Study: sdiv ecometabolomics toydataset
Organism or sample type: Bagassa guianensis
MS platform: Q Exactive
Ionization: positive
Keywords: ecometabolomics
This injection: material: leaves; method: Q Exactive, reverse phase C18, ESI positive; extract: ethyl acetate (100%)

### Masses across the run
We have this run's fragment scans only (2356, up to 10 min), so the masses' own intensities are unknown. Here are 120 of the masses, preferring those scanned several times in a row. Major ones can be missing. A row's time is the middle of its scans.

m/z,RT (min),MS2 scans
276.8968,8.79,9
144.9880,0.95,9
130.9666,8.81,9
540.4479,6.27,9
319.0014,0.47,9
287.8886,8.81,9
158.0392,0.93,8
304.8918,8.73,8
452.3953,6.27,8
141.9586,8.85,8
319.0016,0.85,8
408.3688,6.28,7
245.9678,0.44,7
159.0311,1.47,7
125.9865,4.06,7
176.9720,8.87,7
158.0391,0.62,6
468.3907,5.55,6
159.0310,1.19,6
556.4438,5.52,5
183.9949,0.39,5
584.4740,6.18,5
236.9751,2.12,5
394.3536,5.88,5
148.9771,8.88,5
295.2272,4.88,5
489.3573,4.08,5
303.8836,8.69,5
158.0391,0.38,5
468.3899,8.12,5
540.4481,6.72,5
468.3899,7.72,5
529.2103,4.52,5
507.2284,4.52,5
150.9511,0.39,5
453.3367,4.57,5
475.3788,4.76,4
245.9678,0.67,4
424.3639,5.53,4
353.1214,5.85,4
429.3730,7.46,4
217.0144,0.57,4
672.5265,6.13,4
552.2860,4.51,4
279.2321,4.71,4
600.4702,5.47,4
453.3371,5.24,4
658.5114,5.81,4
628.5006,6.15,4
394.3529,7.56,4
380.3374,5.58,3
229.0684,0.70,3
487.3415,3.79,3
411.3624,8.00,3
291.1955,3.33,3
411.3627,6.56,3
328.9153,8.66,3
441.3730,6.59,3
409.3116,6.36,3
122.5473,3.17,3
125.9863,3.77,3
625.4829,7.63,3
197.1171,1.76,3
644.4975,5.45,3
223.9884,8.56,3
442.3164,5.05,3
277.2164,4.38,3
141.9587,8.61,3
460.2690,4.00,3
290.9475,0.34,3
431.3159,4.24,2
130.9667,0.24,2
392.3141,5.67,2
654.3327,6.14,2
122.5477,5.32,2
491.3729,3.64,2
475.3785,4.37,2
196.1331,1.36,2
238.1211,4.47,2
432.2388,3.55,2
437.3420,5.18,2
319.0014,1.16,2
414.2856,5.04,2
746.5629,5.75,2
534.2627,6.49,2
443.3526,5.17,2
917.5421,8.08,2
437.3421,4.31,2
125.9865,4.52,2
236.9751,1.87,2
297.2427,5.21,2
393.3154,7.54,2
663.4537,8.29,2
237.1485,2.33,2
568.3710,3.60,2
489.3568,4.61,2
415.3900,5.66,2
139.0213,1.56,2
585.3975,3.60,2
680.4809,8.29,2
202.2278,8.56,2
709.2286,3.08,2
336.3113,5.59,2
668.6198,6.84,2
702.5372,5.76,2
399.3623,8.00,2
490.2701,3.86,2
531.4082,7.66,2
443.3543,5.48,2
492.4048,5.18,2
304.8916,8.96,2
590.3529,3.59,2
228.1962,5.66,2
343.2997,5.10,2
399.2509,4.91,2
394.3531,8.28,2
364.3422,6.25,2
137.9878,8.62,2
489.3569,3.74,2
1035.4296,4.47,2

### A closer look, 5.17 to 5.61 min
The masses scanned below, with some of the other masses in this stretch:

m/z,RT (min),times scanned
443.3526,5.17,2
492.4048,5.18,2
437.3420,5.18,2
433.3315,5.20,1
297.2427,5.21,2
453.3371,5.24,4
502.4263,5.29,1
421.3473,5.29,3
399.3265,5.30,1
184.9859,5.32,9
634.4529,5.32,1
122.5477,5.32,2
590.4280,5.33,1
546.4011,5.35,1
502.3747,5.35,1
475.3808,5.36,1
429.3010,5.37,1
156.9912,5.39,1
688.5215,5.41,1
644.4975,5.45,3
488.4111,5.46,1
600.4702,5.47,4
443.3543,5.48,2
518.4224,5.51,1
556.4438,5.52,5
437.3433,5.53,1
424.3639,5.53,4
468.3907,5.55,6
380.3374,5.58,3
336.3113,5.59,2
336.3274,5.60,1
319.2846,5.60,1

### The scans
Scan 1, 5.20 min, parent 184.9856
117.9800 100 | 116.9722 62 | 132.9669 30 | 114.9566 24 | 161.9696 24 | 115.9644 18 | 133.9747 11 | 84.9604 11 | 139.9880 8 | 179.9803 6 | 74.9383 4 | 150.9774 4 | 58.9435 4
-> Likely inorganic or metal-containing ion. Estimated probability 0.80.

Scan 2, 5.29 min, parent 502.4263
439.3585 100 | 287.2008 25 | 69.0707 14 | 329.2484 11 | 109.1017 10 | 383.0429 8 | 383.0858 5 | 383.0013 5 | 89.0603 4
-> Ion formula probably C32H56NO3+. Estimated probability 0.77.
Chance of each structure for C32H52O3 [M+NH4]+:
- 14% CCOC1CCC2(C)C(CCC3(C)C2CC=C2C4CC(C)(C)CCC4(C(=O)O)CCC23C)C1(C)C
- 10% CCOC1OC(C=C(C)C)CC1C1CCC2(C)C3=CCC4C(C)(C)C(O)CCC4(C)C3CCC12C
- 76% not listed
Peaks:
- 69.0707: C5H9+
- 109.1017: C8H13+
- 287.2008: C19H27O2+
- 329.2484: C22H33O2+
- 439.3585: C30H47O2+

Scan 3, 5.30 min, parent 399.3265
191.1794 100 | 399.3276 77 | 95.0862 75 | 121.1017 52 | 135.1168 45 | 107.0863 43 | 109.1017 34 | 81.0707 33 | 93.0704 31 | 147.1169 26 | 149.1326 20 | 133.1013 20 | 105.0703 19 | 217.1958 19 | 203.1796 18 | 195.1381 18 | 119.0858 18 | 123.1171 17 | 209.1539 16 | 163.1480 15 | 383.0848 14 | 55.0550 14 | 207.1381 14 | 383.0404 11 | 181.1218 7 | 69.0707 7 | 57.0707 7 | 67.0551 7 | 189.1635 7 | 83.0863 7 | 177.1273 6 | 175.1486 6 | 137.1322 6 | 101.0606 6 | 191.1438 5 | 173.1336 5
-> Ion formula C27H43O2+; adduct and structure open. Estimated probability 0.99. Likely class: Steroids and steroid derivatives.
Chance of each structure for C27H44O3 [M+H-H2O]+:
- 19% 3-Epicabraleahydroxylactone, CC1(C2CCC3(C)C2CCC2C4(C)CCC(O)C(C)(C)C4CCC23C)CCC(=O)O1
- 81% not listed
Peaks:
- 55.0550: C4H7+
- 57.0707: C4H9+
- 67.0551: C5H7+
- 69.0707: C5H9+
- 81.0707: C6H9+
- 83.0863: C6H11+
- 93.0704: C7H9+
- 95.0862: C7H11+
- 101.0606: C5H9O2+
- 105.0703: C8H9+
- 107.0863: C8H11+
- 109.1017: C8H13+
- 119.0858: C9H11+
- 121.1017: C9H13+
- 123.1171: C9H15+
- 133.1013: C10H13+
- 135.1168: C10H15+
- 137.1322: C10H17+
- 147.1169: C11H15+
- 149.1326: C11H17+
- 163.1480: C12H19+
- 173.1336: C13H17+
- 175.1486: C13H19+
- 177.1273: C12H17O+
- 189.1635: C14H21+
- 191.1438: C13H19O+
- 191.1794: C14H23+
- 195.1381: C12H19O2+
- 203.1796: C15H23+
- 207.1381: C13H19O2+
- 209.1539: C13H21O2+
- 217.1958: C16H25+
- 399.3276: C27H43O2+ precursor

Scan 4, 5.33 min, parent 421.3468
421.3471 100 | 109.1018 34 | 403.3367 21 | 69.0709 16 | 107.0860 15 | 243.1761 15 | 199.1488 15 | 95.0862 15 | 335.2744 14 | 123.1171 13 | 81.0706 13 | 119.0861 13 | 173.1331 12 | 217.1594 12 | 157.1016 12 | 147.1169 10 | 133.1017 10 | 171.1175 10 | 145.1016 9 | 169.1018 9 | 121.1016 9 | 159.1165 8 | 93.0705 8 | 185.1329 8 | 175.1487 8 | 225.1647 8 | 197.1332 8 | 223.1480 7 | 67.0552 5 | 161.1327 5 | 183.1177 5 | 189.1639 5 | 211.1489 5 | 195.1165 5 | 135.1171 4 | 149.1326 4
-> Ion formula C30H45O+; adduct and structure open. Estimated probability 0.95.
Peaks:
- 67.0552: C5H7+
- 69.0709: C5H9+
- 81.0706: C6H9+
- 93.0705: C7H9+
- 95.0862: C7H11+
- 107.0860: C8H11+
- 109.1018: C8H13+
- 119.0861: C9H11+
- 121.1016: C9H13+
- 123.1171: C9H15+
- 133.1017: C10H13+
- 135.1171: C10H15+
- 145.1016: C11H13+
- 147.1169: C11H15+
- 149.1326: C11H17+
- 157.1016: C12H13+
- 159.1165: C12H15+
- 161.1327: C12H17+
- 169.1018: C13H13+
- 171.1175: C13H15+
- 173.1331: C13H17+
- 175.1487: C13H19+
- 183.1177: C14H15+
- 185.1329: C14H17+
- 189.1639: C14H21+
- 197.1332: C15H17+
- 199.1488: C15H19+
- 211.1489: C16H19+
- 217.1594: C15H21O+
- 223.1480: C17H19+
- 225.1647: C17H21+
- 243.1761: C17H23O+
- 335.2744: C25H35+ loss of C5H10O
- 403.3367: C30H43+ loss of H2O
- 421.3471: C30H45O+ precursor

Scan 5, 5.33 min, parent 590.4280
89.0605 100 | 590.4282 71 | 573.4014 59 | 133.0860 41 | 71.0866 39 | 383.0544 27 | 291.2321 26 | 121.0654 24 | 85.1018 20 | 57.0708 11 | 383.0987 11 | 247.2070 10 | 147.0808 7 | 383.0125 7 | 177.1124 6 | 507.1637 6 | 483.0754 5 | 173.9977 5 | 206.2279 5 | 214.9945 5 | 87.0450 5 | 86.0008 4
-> Tentatively CCCCCCCCCc1ccc(OCCOCCOCCOCCOCCOCCOCCOCCO)cc1 or a related isomer (C31H56O9, [M+NH4]+). Estimated probability 0.52. Likely class: Phenol ethers.
Chance of each structure for C31H56O9 [M+NH4]+:
- 42% CCCCCCCCCc1ccc(OCCOCCOCCOCCOCCOCCOCCOCCO)cc1
- 7% CCCCCCC(C)(C)c1ccc(OCCOCCOCCOCCOCCOCCOCCOCCO)cc1
- 3% CCC(C)CCC(CC)c1ccc(OCCOCCOCCOCCOCCOCCOCCOCCO)cc1
- 48% not listed
Peaks:
- 57.0708: C4H9+
- 71.0866: C5H11+
- 85.1018: C6H13+
- 87.0450: C4H7O2+
- 121.0654: C8H9O+
- 147.0808: C10H11O+
- 247.2070: C17H27O+
- 291.2321: C19H31O2+
- 573.4014: C31H57O9+ loss of NH3
- 590.4282: C31H60NO9+ precursor

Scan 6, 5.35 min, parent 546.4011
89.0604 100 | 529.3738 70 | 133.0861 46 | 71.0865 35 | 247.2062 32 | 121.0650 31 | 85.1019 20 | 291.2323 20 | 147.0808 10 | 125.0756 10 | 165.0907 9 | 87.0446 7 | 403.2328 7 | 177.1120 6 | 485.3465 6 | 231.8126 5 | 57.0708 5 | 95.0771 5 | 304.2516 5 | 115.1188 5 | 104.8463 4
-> [M+NH4]+ of C29H52O8; best candidate, uncertain: CCCCCCCCCc1ccc(OCCOCCOCCOCCOCCOCCOCCO)cc1. Estimated probability 0.55. Likely class: Phenol ethers.
Chance of each structure for C29H52O8 [M+NH4]+:
- 55% CCCCCCCCCc1ccc(OCCOCCOCCOCCOCCOCCOCCO)cc1
- 9% CCCCCCC(C)(C)c1ccc(OCCOCCOCCOCCOCCOCCOCCO)cc1
- 4% CCC(C)CCC(CC)c1ccc(OCCOCCOCCOCCOCCOCCOCCO)cc1
- 32% not listed
Peaks:
- 57.0708: C4H9+
- 71.0865: C5H11+
- 85.1019: C6H13+
- 87.0446: C4H7O2+
- 121.0650: C8H9O+
- 147.0808: C10H11O+
- 165.0907: C10H13O2+
- 247.2062: C17H27O+
- 291.2323: C19H31O2+
- 403.2328: C20H35O8+
- 529.3738: C29H53O8+ loss of NH3

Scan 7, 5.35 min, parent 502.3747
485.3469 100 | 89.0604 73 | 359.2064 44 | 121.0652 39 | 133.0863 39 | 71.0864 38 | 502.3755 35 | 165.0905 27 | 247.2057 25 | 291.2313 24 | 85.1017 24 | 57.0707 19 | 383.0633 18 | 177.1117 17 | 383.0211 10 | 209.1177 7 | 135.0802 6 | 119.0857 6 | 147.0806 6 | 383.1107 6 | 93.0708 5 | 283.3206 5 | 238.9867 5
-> Ion formula C27H52NO7+; adduct and structure open. Estimated probability 1.00. Likely class: Benzene and substituted derivatives.
Peaks:
- 57.0707: C4H9+
- 71.0864: C5H11+
- 85.1017: C6H13+
- 93.0708: C7H9+
- 119.0857: C9H11+
- 121.0652: C8H9O+
- 135.0802: C9H11O+
- 147.0806: C10H11O+
- 209.1177: C12H17O3+
- 247.2057: C17H27O+
- 359.2064: C18H31O7+
- 502.3755: C27H52NO7+ precursor

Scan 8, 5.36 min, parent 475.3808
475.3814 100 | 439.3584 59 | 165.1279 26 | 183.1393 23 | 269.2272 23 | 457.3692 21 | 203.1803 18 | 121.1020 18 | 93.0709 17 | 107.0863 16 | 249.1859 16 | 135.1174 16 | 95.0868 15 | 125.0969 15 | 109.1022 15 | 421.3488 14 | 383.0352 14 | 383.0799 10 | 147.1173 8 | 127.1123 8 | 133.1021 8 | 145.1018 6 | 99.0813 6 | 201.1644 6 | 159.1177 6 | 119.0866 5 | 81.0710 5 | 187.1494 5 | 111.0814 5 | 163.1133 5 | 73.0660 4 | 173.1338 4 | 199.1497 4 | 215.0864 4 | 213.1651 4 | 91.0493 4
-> Ion formula probably C30H51O4+. Estimated probability 0.85.
Peaks:
- 73.0660: C4H9O+
- 81.0710: C6H9+
- 93.0709: C7H9+
- 95.0868: C7H11+
- 99.0813: C6H11O+
- 107.0863: C8H11+
- 109.1022: C8H13+
- 111.0814: C7H11O+
- 119.0866: C9H11+
- 121.1020: C9H13+
- 125.0969: C8H13O+
- 127.1123: C8H15O+
- 133.1021: C10H13+
- 135.1174: C10H15+
- 145.1018: C11H13+
- 147.1173: C11H15+
- 159.1177: C12H15+
- 163.1133: C11H15O+
- 165.1279: C11H17O+
- 173.1338: C13H17+
- 183.1393: C11H19O2+
- 187.1494: C14H19+
- 199.1497: C15H19+
- 201.1644: C15H21+
- 203.1803: C15H23+
- 213.1651: C16H21+
- 249.1859: C16H25O2+
- 269.2272: C20H29+
- 421.3488: C30H45O+ loss of 3 H2O
- 439.3584: C30H47O2+ loss of 2 H2O
- 457.3692: C30H49O3+ loss of H2O
- 475.3814: C30H51O4+ precursor

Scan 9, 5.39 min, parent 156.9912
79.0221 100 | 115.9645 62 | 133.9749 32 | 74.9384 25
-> Likely inorganic or metal-containing ion. Estimated probability 0.80.

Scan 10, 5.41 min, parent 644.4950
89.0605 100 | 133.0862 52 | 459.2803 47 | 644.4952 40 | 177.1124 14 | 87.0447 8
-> Likely formula C32H66O11 ([M+NH4]+, ion C32H70NO11+). Estimated probability 0.90. Likely class: Organooxygen compounds.
Chance of each structure for C32H66O11 [M+NH4]+:
- 37% CCCCCCCCCCCCOCCOCCOCCOCCOCCOCCOCCOCCOCCOCCO
- 6% CC(C)CC(C)CC(CC(C)C)OCCOCCOCCOCCOCCOCCOCCOCCOCCOCCO
- 4% CCCCCCCCCCC(C)OCCOCCOCCOCCOCCOCCOCCOCCOCCOCCO (in silico)
- 53% not listed
Peaks:
- 87.0447: C4H7O2+
- 89.0605: C4H9O2+
- 133.0862: C6H13O3+
- 177.1124: C8H17O4+
- 459.2803: C20H43O11+
- 644.4952: C32H70NO11+ precursor

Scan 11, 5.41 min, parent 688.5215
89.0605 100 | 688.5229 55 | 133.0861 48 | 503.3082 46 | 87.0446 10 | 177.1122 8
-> Likely formula C34H70O12 ([M+NH4]+, ion C34H74NO12+). Estimated probability 0.88. Likely class: Organooxygen compounds.
Chance of each structure for C34H70O12 [M+NH4]+:
- 36% CCCCCCCCCCCCOCCOCCOCCOCCOCCOCCOCCOCCOCCOCCOCCO
- 4% CCCCCCCCCCC(C)OCCOCCOCCOCCOCCOCCOCCOCCOCCOCCOCCO (in silico)
- 60% not listed
Peaks:
- 87.0446: C4H7O2+
- 89.0605: C4H9O2+
- 133.0861: C6H13O3+
- 177.1122: C8H17O4+
- 503.3082: C22H47O12+
- 688.5229: C34H74NO12+ precursor

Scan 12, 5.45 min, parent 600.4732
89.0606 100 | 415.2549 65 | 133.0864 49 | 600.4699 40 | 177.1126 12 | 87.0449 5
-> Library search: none. Formula: undetermined.

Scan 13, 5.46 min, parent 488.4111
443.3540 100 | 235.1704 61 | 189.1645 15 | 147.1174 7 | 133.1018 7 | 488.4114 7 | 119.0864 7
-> Ion formula probably C31H54NO3+. A better scan would help confirm this. Estimated probability 0.64.
Peaks:
- 119.0864: C9H11+
- 133.1018: C10H13+
- 147.1174: C11H15+
- 189.1645: C14H21+
- 235.1704: C15H23O2+
- 443.3540: C29H47O3+ loss of C2H7N
- 488.4114: C31H54NO3+ precursor

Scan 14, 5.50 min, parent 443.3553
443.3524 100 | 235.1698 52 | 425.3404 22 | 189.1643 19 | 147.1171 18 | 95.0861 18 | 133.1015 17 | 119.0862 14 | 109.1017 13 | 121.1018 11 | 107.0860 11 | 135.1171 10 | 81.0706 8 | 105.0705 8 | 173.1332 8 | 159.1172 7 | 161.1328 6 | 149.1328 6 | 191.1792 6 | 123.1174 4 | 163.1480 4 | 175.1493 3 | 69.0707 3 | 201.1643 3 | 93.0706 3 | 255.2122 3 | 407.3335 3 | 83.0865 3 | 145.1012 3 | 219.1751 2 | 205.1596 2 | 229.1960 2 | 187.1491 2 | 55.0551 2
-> Ion formula C29H47O3+; adduct and structure open. Estimated probability 1.00.
Peaks:
- 55.0551: C4H7+
- 69.0707: C5H9+
- 81.0706: C6H9+
- 83.0865: C6H11+
- 93.0706: C7H9+
- 95.0861: C7H11+
- 105.0705: C8H9+
- 107.0860: C8H11+
- 109.1017: C8H13+
- 119.0862: C9H11+
- 121.1018: C9H13+
- 123.1174: C9H15+
- 133.1015: C10H13+
- 135.1171: C10H15+
- 145.1012: C11H13+
- 147.1171: C11H15+
- 149.1328: C11H17+
- 159.1172: C12H15+
- 161.1328: C12H17+
- 163.1480: C12H19+
- 173.1332: C13H17+
- 175.1493: C13H19+
- 187.1491: C14H19+
- 189.1643: C14H21+
- 201.1643: C15H21+
- 205.1596: C14H21O+
- 219.1751: C15H23O+
- 229.1960: C17H25+
- 235.1698: C15H23O2+
- 255.2122: C19H27+
- 407.3335: C29H43O+ loss of 2 H2O
- 443.3524: C29H47O3+ precursor

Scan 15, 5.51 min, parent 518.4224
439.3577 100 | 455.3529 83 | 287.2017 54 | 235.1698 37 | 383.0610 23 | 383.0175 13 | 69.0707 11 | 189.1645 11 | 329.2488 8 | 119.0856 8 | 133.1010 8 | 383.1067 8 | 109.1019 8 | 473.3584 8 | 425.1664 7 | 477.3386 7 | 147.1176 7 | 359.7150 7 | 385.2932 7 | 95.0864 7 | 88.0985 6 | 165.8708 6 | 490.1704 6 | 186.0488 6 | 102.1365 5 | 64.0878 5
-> Ion formula probably C32H56NO4+. A better scan would help confirm this. Estimated probability 0.78.
Peaks:
- 69.0707: C5H9+
- 95.0864: C7H11+
- 109.1019: C8H13+
- 119.0856: C9H11+
- 133.1010: C10H13+
- 147.1176: C11H15+
- 189.1645: C14H21+
- 235.1698: C15H23O2+
- 287.2017: C19H27O2+
- 329.2488: C22H33O2+
- 439.3577: C30H47O2+
- 455.3529: C30H47O3+

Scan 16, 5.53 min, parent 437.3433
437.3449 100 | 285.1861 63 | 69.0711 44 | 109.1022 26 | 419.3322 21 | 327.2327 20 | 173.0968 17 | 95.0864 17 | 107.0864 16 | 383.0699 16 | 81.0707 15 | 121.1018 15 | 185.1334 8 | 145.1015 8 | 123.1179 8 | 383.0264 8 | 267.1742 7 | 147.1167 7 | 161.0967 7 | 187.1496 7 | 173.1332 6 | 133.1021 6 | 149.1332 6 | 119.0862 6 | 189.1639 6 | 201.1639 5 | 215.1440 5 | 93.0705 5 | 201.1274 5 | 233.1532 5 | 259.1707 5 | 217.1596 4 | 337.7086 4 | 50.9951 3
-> Ion formula C30H45O2+; adduct and structure open. Estimated probability 1.00.
Peaks:
- 69.0711: C5H9+
- 81.0707: C6H9+
- 93.0705: C7H9+
- 95.0864: C7H11+
- 107.0864: C8H11+
- 109.1022: C8H13+
- 119.0862: C9H11+
- 121.1018: C9H13+
- 123.1179: C9H15+
- 133.1021: C10H13+
- 145.1015: C11H13+
- 147.1167: C11H15+
- 149.1332: C11H17+
- 161.0967: C11H13O+
- 173.0968: C12H13O+
- 173.1332: C13H17+
- 185.1334: C14H17+
- 187.1496: C14H19+
- 189.1639: C14H21+
- 201.1274: C14H17O+
- 201.1639: C15H21+
- 215.1440: C15H19O+
- 217.1596: C15H21O+
- 259.1707: C17H23O2+
- 267.1742: C19H23O+
- 285.1861: C19H25O2+
- 327.2327: C22H31O2+
- 419.3322: C30H43O+ loss of H2O
- 437.3449: C30H45O2+ precursor

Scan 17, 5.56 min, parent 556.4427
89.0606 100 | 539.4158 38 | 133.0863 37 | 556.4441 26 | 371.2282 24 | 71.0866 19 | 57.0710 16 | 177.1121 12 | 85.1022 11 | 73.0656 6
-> Tentatively Octaethylene glycol monododecyl ether, CCCCCCCCCCCCOCCOCCOCCOCCOCCOCCOCCOCCO or a related isomer (C28H58O9, [M+NH4]+). Estimated probability 0.55. Likely class: Organooxygen compounds.
Peaks:
- 57.0710: C4H9+
- 71.0866: C5H11+
- 73.0656: C4H9O+
- 85.1022: C6H13+
- 89.0606: C4H9O2+
- 133.0863: C6H13O3+
- 177.1121: C8H17O4+
- 371.2282: C16H35O9+
- 539.4158: C28H59O9+ loss of NH3
- 556.4441: C28H62NO9+ precursor

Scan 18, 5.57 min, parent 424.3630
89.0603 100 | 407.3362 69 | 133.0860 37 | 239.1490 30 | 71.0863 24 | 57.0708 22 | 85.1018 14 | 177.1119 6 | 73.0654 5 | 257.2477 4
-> Likely Laureth-5, CCCCCCCCCCCCOCCOCCOCCOCCOCCO or a close isomer (C22H46O6, [M+NH4]+). Estimated probability 0.75. Likely class: Organooxygen compounds.
Peaks:
- 57.0708: C4H9+
- 71.0863: C5H11+
- 73.0654: C4H9O+
- 85.1018: C6H13+
- 239.1490: C10H23O6+

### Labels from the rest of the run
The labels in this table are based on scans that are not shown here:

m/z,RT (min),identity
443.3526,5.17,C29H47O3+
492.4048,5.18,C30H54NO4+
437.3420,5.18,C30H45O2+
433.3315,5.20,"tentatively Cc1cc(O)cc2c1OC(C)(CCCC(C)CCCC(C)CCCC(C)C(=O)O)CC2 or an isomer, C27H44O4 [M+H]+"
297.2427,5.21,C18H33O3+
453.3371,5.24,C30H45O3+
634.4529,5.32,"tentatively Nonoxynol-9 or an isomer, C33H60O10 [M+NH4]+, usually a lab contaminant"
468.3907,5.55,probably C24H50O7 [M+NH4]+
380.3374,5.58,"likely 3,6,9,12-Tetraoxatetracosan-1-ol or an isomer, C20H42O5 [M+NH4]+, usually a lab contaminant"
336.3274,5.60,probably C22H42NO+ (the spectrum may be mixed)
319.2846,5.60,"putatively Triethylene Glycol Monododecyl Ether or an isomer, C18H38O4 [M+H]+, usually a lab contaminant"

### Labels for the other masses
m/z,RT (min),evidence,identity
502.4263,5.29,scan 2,tentatively C32H56NO3+
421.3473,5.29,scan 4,C30H45O+
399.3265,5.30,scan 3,C27H43O2+
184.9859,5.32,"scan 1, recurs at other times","probably an inorganic or metal-containing ion (perhaps background, or a peak's tail)"
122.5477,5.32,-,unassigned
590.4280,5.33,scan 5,"tentatively CCCCCCCCCc1ccc(OCCOCCOCCOCCOCCOCCOCCOCCO)cc1 or an isomer, C31H56O9 [M+NH4]+, usually a lab contaminant"
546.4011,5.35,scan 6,"tentatively CCCCCCCCCc1ccc(OCCOCCOCCOCCOCCOCCOCCO)cc1, C29H52O8 [M+NH4]+, usually a lab contaminant"
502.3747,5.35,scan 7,C27H52NO7+
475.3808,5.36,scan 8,tentatively C30H51O4+
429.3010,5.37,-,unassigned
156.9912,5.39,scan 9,probably an inorganic or metal-containing ion
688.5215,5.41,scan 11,probably C34H70O12 [M+NH4]+
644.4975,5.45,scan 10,probably C32H66O11 [M+NH4]+
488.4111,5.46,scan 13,tentatively C31H54NO3+
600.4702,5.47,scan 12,unassigned
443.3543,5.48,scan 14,C29H47O3+
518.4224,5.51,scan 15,tentatively C32H56NO4+
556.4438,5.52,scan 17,"tentatively Octaethylene glycol monododecyl ether or an isomer, C28H58O9 [M+NH4]+, usually a lab contaminant"
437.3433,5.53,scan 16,C30H45O2+
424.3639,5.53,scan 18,"likely Laureth-5 or an isomer, C22H46O6 [M+NH4]+, usually a lab contaminant"
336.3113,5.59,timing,"probably [M+NH4]+ of the molecule that gives 319.2846 (putatively Triethylene Glycol Monododecyl Ether or an isomer), usually a lab contaminant"

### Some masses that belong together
- At 5.60 min, 2 masses probably come from one molecule, putatively Triethylene Glycol Monododecyl Ether or an isomer (C18H38O4), usually a lab contaminant: 319.2846 [M+H]+ and 336.3113 [M+NH4]+.